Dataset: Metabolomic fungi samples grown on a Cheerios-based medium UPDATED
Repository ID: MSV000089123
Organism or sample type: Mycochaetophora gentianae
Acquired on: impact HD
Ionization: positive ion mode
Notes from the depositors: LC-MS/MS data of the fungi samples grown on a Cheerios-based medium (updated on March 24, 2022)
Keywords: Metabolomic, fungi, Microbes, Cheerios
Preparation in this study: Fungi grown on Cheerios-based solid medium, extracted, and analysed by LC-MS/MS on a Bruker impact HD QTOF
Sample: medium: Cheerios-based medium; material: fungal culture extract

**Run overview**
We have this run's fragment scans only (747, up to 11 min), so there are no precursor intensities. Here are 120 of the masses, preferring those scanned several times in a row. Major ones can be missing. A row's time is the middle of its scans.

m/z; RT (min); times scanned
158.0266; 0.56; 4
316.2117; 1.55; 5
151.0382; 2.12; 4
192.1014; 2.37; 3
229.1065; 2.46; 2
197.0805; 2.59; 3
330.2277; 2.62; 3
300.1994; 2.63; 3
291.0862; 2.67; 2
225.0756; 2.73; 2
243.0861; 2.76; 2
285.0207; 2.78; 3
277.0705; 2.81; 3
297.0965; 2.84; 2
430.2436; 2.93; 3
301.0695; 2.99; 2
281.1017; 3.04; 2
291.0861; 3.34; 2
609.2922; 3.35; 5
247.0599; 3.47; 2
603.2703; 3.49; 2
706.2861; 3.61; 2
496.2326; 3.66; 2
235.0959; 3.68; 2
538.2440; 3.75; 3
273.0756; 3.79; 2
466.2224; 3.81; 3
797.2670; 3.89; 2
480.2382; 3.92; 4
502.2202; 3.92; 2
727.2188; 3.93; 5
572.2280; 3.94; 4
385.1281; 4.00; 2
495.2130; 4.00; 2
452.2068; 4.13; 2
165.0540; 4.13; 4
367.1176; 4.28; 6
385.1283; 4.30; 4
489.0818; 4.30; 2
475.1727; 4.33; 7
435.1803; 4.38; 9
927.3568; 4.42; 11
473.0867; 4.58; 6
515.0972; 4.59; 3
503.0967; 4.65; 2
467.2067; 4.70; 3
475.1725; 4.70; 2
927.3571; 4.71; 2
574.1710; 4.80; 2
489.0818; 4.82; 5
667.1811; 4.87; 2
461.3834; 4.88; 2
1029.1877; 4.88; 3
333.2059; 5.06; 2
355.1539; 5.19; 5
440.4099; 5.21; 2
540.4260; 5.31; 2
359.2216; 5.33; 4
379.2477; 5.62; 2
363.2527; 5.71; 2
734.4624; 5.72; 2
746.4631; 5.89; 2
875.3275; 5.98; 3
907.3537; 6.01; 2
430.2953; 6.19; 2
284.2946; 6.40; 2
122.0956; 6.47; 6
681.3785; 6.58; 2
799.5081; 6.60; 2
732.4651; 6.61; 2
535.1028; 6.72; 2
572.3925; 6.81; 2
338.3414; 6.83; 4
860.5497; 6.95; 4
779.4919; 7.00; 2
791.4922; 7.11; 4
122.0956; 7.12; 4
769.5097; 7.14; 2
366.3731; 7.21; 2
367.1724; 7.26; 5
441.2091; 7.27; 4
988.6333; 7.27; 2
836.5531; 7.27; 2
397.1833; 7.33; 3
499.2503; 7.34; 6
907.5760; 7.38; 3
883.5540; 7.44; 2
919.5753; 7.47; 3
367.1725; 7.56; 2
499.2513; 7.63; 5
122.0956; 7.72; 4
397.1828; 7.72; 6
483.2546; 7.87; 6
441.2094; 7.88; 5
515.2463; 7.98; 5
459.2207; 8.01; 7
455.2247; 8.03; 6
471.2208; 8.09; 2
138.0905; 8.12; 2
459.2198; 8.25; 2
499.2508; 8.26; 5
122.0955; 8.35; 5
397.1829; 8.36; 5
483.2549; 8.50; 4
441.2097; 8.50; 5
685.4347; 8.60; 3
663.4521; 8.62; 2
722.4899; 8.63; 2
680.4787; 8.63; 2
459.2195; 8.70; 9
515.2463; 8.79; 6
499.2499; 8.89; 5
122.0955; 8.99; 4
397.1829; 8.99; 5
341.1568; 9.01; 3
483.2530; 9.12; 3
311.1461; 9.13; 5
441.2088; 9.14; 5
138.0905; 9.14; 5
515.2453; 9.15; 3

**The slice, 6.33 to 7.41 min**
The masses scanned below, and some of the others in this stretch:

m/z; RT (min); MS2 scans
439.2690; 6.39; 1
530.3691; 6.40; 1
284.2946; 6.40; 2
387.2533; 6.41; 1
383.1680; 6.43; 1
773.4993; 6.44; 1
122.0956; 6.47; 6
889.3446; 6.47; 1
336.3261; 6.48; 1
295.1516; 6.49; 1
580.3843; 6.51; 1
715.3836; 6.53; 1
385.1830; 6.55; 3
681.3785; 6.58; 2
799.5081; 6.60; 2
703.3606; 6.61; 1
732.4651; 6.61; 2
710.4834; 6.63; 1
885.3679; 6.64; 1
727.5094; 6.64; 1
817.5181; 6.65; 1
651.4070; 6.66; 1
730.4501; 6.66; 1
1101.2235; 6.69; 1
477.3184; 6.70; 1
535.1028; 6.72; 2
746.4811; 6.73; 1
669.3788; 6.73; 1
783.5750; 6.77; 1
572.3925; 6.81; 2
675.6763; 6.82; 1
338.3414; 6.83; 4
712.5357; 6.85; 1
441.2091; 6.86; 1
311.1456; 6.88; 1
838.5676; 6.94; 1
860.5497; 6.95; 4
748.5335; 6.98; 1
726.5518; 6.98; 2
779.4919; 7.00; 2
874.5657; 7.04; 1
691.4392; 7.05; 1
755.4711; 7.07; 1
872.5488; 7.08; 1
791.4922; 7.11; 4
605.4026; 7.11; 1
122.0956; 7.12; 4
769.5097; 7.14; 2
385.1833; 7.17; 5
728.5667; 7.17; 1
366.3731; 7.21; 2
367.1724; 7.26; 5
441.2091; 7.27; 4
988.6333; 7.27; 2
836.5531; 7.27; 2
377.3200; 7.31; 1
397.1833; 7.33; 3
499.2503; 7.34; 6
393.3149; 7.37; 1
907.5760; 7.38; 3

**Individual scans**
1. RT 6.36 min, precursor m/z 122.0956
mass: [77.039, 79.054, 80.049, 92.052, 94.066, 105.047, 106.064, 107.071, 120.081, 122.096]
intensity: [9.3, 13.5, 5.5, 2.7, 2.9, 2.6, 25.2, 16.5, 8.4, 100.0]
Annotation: C8H12N+; most likely C8H11N as [M+H]+. No structure assigned. (p = 0.89).
Candidates for C8H11N [M+H]+, with the chance of each:
- 2,4,6-Trimethylpyridine, Cc1cc(C)nc(C)c1, p=21%
- 3,5-Xylidine, Cc1cc(C)cc(N)c1, p=4%
- 2,3-Xylidine, Cc1cccc(N)c1C, p=3%
- 2,4-Dimethylaniline, Cc1ccc(N)c(C)c1, p=3%
- something else, p=69%
Peak formulas, by exact mass:
- 79.054 C6H7+ loss of C2H5N
- 80.049 C5H6N+ loss of C3H6
- 106.064 C7H8N+ loss of CH4
- 122.096 precursor

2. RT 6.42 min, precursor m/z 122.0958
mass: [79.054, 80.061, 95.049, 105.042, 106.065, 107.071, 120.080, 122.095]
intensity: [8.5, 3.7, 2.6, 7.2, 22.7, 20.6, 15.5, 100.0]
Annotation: C8H12N+; most likely C8H11N as [M+H]+. No structure assigned.

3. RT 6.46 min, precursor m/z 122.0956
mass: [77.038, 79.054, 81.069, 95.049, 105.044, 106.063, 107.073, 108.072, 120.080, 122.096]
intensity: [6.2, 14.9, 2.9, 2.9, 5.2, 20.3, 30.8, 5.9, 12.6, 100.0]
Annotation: C8H12N+; most likely C8H11N as [M+H]+. No structure assigned. (p = 0.89).
Candidates for C8H11N [M+H]+, with the chance of each:
- 2,4,6-Trimethylpyridine, Cc1cc(C)nc(C)c1, p=21%
- 3,5-Xylidine, Cc1cc(C)cc(N)c1, p=4%
- 2,3-Xylidine, Cc1cccc(N)c1C, p=3%
- 2,4-Dimethylaniline, Cc1ccc(N)c(C)c1, p=3%
- something else, p=69%
Peak formulas, by exact mass:
- 77.038 C6H5+ loss of C2H7N
- 79.054 C6H7+ loss of C2H5N
- 107.073 C7H9N+•
- 122.096 precursor

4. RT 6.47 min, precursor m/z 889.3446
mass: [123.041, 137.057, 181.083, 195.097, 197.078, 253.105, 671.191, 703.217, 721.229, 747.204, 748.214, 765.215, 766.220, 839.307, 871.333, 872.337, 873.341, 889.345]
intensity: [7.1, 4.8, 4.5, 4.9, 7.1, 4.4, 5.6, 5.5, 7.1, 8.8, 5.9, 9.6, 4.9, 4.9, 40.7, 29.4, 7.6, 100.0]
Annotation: Losses from the precursor: H2O to 871.333. No confident formula. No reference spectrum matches.

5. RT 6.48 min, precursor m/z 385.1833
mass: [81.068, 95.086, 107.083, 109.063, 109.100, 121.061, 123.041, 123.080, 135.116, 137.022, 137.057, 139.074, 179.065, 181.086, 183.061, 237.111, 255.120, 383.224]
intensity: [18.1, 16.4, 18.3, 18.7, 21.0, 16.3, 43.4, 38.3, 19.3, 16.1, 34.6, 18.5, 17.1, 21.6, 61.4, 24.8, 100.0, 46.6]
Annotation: By mass alone: 135.116 C10H15+. No confident formula. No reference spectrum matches.

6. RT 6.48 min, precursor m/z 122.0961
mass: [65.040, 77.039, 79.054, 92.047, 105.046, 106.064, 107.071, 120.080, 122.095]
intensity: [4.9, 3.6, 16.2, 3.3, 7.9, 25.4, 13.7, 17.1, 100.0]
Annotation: C8H12N+; most likely C8H11N as [M+H]+. No structure assigned.

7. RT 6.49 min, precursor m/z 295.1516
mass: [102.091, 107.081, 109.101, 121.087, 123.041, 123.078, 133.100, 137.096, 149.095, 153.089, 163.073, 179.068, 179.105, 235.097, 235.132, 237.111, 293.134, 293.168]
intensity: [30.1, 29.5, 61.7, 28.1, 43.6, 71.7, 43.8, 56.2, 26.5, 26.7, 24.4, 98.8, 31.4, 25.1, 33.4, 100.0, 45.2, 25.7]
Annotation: By mass alone: 137.096 C9H13O+, 133.100 C10H13+, 109.101 C8H13+, 107.081 C3H11N2O2+, 102.091 C5H12NO+. No confident formula. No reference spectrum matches.

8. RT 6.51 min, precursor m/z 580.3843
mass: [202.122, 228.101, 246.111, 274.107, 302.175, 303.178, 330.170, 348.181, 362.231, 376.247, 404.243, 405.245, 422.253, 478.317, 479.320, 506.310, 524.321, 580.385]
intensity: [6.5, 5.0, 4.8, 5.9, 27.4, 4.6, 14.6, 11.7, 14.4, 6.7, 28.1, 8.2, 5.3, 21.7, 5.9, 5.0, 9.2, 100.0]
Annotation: Losses from the precursor: C4H8 to 524.321. No confident formula. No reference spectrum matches.

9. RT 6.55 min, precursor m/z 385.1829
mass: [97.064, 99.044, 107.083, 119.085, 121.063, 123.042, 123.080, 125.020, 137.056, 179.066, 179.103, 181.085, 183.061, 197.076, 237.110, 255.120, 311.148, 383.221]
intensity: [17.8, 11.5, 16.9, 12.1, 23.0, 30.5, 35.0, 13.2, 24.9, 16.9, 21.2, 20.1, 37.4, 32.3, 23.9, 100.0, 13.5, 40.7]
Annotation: By mass alone: 119.085 C9H11+, 99.044 C5H7O2+, 97.064 C6H9O+. No confident formula. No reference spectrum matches.

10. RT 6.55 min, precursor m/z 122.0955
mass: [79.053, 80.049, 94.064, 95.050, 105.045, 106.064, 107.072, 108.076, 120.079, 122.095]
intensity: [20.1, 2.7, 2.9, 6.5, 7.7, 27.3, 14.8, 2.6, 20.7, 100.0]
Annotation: C8H12N+; most likely C8H11N as [M+H]+. No structure assigned. (p = 0.89).
Candidates for C8H11N [M+H]+, with the chance of each:
- 2,4,6-Trimethylpyridine, Cc1cc(C)nc(C)c1, p=21%
- 3,5-Xylidine, Cc1cc(C)cc(N)c1, p=4%
- 2,3-Xylidine, Cc1cccc(N)c1C, p=3%
- 2,4-Dimethylaniline, Cc1ccc(N)c(C)c1, p=3%
- something else, p=69%
Peak formulas, by exact mass:
- 79.053 C6H7+ loss of C2H5N
- 80.049 C5H6N+ loss of C3H6
- 94.064 C6H8N+ loss of C2H4
- 106.064 C7H8N+ loss of CH4
- 107.072 C7H9N+•
- 122.095 precursor

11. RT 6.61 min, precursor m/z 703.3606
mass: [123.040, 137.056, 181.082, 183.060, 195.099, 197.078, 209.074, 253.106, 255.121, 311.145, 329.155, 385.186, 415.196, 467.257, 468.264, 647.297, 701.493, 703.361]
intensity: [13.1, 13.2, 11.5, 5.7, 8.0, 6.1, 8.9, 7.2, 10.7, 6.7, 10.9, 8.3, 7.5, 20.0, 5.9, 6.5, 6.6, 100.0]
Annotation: Losses from the precursor: C4H8 to 647.297. No confident formula. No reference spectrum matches.

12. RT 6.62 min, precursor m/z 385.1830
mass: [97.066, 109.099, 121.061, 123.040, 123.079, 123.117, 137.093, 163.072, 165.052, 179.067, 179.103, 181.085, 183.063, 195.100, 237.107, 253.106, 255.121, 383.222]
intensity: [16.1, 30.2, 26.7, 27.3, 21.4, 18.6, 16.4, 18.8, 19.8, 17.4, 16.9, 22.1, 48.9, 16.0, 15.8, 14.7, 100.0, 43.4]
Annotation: By mass alone: 123.117 C9H15+. No confident formula. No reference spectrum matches.

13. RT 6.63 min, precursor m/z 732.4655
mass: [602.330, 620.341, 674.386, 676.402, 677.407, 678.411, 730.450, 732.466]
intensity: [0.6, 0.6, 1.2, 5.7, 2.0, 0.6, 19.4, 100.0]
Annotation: Losses from the precursor: C4H8 to 676.402. Candidate ion formulas, none certain: C39H67NNaO10+ 0.44. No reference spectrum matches.

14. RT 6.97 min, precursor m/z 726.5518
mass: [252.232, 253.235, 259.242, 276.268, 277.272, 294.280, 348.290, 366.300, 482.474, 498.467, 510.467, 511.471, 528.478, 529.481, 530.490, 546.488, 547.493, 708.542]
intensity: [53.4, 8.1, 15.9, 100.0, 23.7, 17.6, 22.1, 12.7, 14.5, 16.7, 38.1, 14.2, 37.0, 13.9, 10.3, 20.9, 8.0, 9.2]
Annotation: [M+H]+ of HexCer 35:3;O3, C41H75NO9. (p = 0.90).
Peak formulas, by exact mass:
- 252.232 C16H30NO+
- 259.242 C19H31+
- 276.268 C19H34N+
- 348.290 C22H38NO2+
- 366.300 C22H40NO3+
- 498.467 C34H60NO+
- 528.478 C35H62NO2+ loss of C6H14O7
- 530.490 C35H64NO2+ loss of C6H12O7
- 546.488 C35H64NO3+ loss of C6H12O6

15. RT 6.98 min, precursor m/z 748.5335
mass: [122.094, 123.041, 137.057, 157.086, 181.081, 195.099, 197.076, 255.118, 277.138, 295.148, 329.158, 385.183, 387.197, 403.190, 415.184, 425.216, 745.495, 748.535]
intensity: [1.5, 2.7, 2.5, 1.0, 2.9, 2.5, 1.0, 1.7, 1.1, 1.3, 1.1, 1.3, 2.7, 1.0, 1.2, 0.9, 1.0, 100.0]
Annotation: Elutes with scan 14, and together they fit one molecule, C41H75NO9, as [M+H]+ there and [M+Na]+ here. The ion is then C41H75NNaO9+.
Peak formulas, by exact mass:
- 122.094 C6H13NNa+
- 137.057 C6H10NaO2+
- 157.086 C8H13O3+
- 195.099 C9H16NaO3+
- 295.148 C23H19+
- 329.158 C16H25O7+
- 387.197 C17H32NaO8+
- 425.216 C22H33O8+
- 748.535 precursor

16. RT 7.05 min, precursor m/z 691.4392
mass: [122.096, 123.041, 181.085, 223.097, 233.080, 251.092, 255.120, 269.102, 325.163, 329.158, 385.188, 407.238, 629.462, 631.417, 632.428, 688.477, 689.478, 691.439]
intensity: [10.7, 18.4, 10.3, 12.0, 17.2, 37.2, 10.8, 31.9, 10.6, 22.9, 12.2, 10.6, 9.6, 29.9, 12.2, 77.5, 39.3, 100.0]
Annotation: C37H64NaO10+; most likely C37H64O10 as [M+Na]+. No structure assigned.

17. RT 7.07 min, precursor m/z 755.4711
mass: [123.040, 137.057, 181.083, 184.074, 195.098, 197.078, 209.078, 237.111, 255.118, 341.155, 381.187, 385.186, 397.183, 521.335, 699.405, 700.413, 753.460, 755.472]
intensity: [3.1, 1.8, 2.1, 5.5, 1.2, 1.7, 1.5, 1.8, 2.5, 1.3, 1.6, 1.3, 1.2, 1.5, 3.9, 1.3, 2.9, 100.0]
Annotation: Losses from the precursor: C4H8 to 699.405. No confident formula. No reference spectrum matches.

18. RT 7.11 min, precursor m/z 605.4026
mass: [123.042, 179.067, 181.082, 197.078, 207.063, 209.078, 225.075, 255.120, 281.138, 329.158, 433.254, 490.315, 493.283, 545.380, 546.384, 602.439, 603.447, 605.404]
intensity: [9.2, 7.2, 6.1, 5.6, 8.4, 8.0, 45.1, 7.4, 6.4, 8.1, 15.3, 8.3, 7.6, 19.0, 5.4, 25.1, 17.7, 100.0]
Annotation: Losses from the precursor: C2H4O2 to 545.380. No confident formula. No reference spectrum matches.

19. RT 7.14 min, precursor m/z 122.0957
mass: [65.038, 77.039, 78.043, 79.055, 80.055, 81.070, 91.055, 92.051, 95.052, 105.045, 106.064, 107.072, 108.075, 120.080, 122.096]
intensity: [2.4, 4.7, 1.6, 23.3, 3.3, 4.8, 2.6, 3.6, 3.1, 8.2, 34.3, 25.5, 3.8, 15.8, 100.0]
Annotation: C8H12N+; most likely C8H11N as [M+H]+. No structure assigned.

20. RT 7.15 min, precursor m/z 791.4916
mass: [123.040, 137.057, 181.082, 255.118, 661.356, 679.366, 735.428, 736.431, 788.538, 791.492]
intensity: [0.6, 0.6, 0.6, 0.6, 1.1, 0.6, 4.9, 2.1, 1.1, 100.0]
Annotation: Ion formula probably C42H72NaO12+. This scan alone may not settle the call. (p = 0.75).
Peak formulas, by exact mass:
- 137.057 C6H10NaO2+
- 181.082 C8H14NaO3+
- 661.356 C34H54NaO11+ loss of C8H18O
- 679.366 C34H56NaO12+ loss of C8H16
- 735.428 C38H64NaO12+ loss of C4H8
- 791.492 precursor

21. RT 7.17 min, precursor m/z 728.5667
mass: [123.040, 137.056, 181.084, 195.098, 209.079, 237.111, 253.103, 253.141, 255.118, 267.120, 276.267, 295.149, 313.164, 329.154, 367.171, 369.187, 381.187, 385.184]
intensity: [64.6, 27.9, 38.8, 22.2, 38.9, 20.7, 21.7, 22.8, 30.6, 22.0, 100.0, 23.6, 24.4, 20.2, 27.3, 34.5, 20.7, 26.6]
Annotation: The ion is C41H78NO9+. This scan alone may not settle the call.

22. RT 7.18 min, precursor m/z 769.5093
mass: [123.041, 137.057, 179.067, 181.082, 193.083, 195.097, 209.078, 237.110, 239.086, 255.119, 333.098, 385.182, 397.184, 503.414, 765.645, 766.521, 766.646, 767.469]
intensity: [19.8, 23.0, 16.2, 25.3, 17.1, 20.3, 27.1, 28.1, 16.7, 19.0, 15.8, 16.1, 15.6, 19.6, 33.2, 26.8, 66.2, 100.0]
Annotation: Ion formula probably C42H73O12+. This ion alone may not settle the call. Some main peaks are unassigned, so the spectrum may be mixed.

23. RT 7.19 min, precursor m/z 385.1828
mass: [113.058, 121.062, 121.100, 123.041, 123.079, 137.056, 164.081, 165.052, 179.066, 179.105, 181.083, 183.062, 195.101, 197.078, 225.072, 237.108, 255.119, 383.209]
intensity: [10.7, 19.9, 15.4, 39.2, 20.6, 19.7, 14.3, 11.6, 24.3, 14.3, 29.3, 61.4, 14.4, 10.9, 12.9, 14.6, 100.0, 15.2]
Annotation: Ion formula probably C17H30NaO8+. (p = 0.60).
Peak formulas, by exact mass:
- 113.058 C6H9O2+
- 121.062 C6H10NaO+
- 165.052 C7H10NaO3+
- 181.083 C8H14NaO3+
- 183.062 C7H12NaO4+
- 195.101 C11H15O3+
- 197.078 C8H14NaO4+ loss of C9H16O4
- 225.072 C9H14NaO5+ loss of C8H16O3
- 237.108 C11H18NaO4+ loss of C6H12O4
- 255.119 C11H20NaO5+ loss of C6H10O3

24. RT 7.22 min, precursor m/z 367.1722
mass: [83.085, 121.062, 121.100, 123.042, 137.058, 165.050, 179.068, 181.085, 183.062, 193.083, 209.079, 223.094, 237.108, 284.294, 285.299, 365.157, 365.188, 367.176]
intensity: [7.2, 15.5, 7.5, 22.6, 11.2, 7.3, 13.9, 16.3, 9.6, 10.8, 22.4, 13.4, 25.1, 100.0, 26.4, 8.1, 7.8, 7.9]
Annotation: Ion formula probably C17H28NaO7+. The call may need more than this one scan. (p = 0.67).
Peak formulas, by exact mass:
- 83.085 C6H11+
- 121.062 C6H10NaO+
- 121.100 C9H13+
- 179.068 C8H12NaO3+ loss of C9H16O4
- 181.085 C10H13O3+ loss of C7H15NaO4
- 183.062 C7H12NaO4+ loss of C10H16O3
- 193.083 C9H14NaO3+ loss of C8H14O4
- 209.079 C9H14NaO4+ loss of C8H14O3
- 223.094 C10H16NaO4+ loss of C7H12O3
- 237.108 C11H18NaO4+ loss of C6H10O3

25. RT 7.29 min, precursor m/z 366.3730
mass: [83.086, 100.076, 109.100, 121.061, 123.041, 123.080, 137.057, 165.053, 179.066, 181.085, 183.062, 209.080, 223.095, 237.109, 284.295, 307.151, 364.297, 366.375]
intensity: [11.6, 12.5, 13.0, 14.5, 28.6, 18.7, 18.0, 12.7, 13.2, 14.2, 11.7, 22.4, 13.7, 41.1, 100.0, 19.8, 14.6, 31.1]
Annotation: Ion formula probably C24H48NO+.

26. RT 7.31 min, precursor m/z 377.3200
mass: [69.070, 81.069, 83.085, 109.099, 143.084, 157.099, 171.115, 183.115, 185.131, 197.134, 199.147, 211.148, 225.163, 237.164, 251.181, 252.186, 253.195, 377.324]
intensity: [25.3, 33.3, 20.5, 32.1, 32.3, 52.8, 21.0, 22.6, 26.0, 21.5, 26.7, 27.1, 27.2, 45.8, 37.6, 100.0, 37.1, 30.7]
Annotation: Ion formula probably C28H41+.

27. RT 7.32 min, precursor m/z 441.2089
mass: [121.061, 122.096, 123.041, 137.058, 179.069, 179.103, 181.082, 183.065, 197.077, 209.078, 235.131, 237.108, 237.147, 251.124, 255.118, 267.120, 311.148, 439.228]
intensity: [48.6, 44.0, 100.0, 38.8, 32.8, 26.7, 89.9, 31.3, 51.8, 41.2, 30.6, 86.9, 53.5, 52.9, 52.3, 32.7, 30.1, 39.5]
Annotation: C20H34NaO9+; most likely C20H34O9 as [M+Na]+. No structure assigned. This scan alone may not settle the call. (p = 0.81).
Peak formulas, by exact mass:
- 179.069 C10H11O3+
- 181.082 C8H14NaO3+
- 183.065 C9H11O4+
- 197.077 C8H14NaO4+
- 209.078 C9H14NaO4+
- 235.131 C12H20NaO3+
- 237.108 C11H18NaO4+
- 237.147 C14H21O3+
- 251.124 C12H20NaO4+ loss of C8H14O5
- 267.120 C12H20NaO5+ loss of C8H14O4
- 311.148 C16H23O6+

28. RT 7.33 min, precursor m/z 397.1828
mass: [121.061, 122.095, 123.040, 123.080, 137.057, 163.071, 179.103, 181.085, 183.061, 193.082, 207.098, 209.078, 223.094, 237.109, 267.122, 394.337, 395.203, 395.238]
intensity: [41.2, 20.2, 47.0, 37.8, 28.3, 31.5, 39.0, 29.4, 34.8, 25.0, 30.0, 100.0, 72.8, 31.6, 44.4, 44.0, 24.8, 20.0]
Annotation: Ion formula probably C18H30NaO8+. This scan alone may not settle the call. (p = 0.75).
Peak formulas, by exact mass:
- 121.061 C6H10NaO+
- 137.057 C6H10NaO2+
- 179.103 C9H16NaO2+
- 181.085 C10H13O3+
- 193.082 C9H14NaO3+
- 207.098 C10H16NaO3+ loss of C8H14O5
- 209.078 C9H14NaO4+ loss of C9H16O4
- 223.094 C10H16NaO4+ loss of C8H14O4
- 237.109 C11H18NaO4+ loss of C7H12O4
- 267.122 C14H19O5+

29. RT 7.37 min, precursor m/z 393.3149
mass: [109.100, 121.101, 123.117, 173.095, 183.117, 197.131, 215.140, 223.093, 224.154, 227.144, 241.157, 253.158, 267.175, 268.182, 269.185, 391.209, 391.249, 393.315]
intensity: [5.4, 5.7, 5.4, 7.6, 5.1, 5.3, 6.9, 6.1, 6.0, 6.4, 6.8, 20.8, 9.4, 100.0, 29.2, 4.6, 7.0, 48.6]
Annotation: C28H41O+; most likely C28H40O as [M+H]+. No structure assigned. This scan alone may not settle the call. (p = 0.79).
Peak formulas, by exact mass:
- 109.100 C8H13+
- 121.101 C9H13+
- 123.117 C9H15+
- 173.095 C12H13O+
- 183.117 C14H15+
- 197.131 C15H17+ loss of C13H24O
- 241.157 C17H21O+ loss of C11H20
- 253.158 C18H21O+ loss of C10H20
- 267.175 C19H23O+ loss of C9H18
- 268.182 C19H24O+•
- 393.315 precursor

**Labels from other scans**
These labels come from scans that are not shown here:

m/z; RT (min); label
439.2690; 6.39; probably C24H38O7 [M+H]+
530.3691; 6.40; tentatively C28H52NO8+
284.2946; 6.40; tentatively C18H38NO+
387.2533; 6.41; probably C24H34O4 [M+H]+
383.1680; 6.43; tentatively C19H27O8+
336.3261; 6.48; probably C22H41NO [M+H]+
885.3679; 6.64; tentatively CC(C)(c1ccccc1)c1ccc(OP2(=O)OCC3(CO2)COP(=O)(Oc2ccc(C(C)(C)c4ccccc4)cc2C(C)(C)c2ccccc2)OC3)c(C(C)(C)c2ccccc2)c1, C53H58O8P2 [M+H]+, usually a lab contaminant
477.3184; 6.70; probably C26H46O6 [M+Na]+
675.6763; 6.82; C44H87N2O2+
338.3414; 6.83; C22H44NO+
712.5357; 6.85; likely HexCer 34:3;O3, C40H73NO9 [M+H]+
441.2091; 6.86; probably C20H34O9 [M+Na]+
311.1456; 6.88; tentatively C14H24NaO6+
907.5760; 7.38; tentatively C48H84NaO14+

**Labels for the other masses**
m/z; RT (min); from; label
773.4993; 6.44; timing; probably [2M+H]+ of the molecule that gives 387.2533 (C24H34O4)
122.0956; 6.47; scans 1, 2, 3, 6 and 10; probably C8H11N [M+H]+
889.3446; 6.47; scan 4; unknown
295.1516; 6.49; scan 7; unknown
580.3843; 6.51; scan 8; unknown
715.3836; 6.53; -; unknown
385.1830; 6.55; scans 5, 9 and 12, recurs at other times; unknown (perhaps background, or a peak's tail)
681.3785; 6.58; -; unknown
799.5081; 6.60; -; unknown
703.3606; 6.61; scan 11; unknown
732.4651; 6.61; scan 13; unknown
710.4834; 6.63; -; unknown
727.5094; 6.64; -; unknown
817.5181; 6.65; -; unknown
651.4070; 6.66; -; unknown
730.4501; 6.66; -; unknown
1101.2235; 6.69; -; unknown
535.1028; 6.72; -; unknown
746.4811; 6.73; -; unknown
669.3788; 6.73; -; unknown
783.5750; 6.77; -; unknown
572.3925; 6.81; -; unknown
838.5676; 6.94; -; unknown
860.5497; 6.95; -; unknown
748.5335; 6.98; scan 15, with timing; probably [M+Na]+ of the molecule that gives 726.5518 (HexCer 35:3;O3)
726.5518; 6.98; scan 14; HexCer 35:3;O3, C41H75NO9 [M+H]+
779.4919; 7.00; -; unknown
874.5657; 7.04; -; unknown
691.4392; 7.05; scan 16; probably C37H64O10 [M+Na]+
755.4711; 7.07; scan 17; unknown
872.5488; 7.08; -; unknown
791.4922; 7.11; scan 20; tentatively C42H72NaO12+
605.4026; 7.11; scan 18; unknown
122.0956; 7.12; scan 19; probably C8H11N [M+H]+
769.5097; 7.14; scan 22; tentatively C42H73O12+ (the spectrum may be mixed)
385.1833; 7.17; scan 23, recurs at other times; tentatively C17H30NaO8+ (perhaps background, or a peak's tail)
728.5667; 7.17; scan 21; probably C41H78NO9+
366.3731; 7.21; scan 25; tentatively C24H48NO+
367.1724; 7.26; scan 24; tentatively C17H28NaO7+
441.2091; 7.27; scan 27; probably C20H34O9 [M+Na]+
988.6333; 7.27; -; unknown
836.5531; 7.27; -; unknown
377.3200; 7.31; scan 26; tentatively C28H41+
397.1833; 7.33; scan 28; tentatively C18H30NaO8+
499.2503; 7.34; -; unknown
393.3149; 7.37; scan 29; probably C28H40O [M+H]+

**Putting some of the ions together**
- At 6.41 min, 2 masses probably come from one molecule, C24H34O4: 387.2533 [M+H]+ and 773.4993 [2M+H]+.
- At 6.98 min, 2 masses probably come from one molecule, HexCer 35:3;O3 (C41H75NO9): 726.5518 [M+H]+ and 748.5335 [M+Na]+.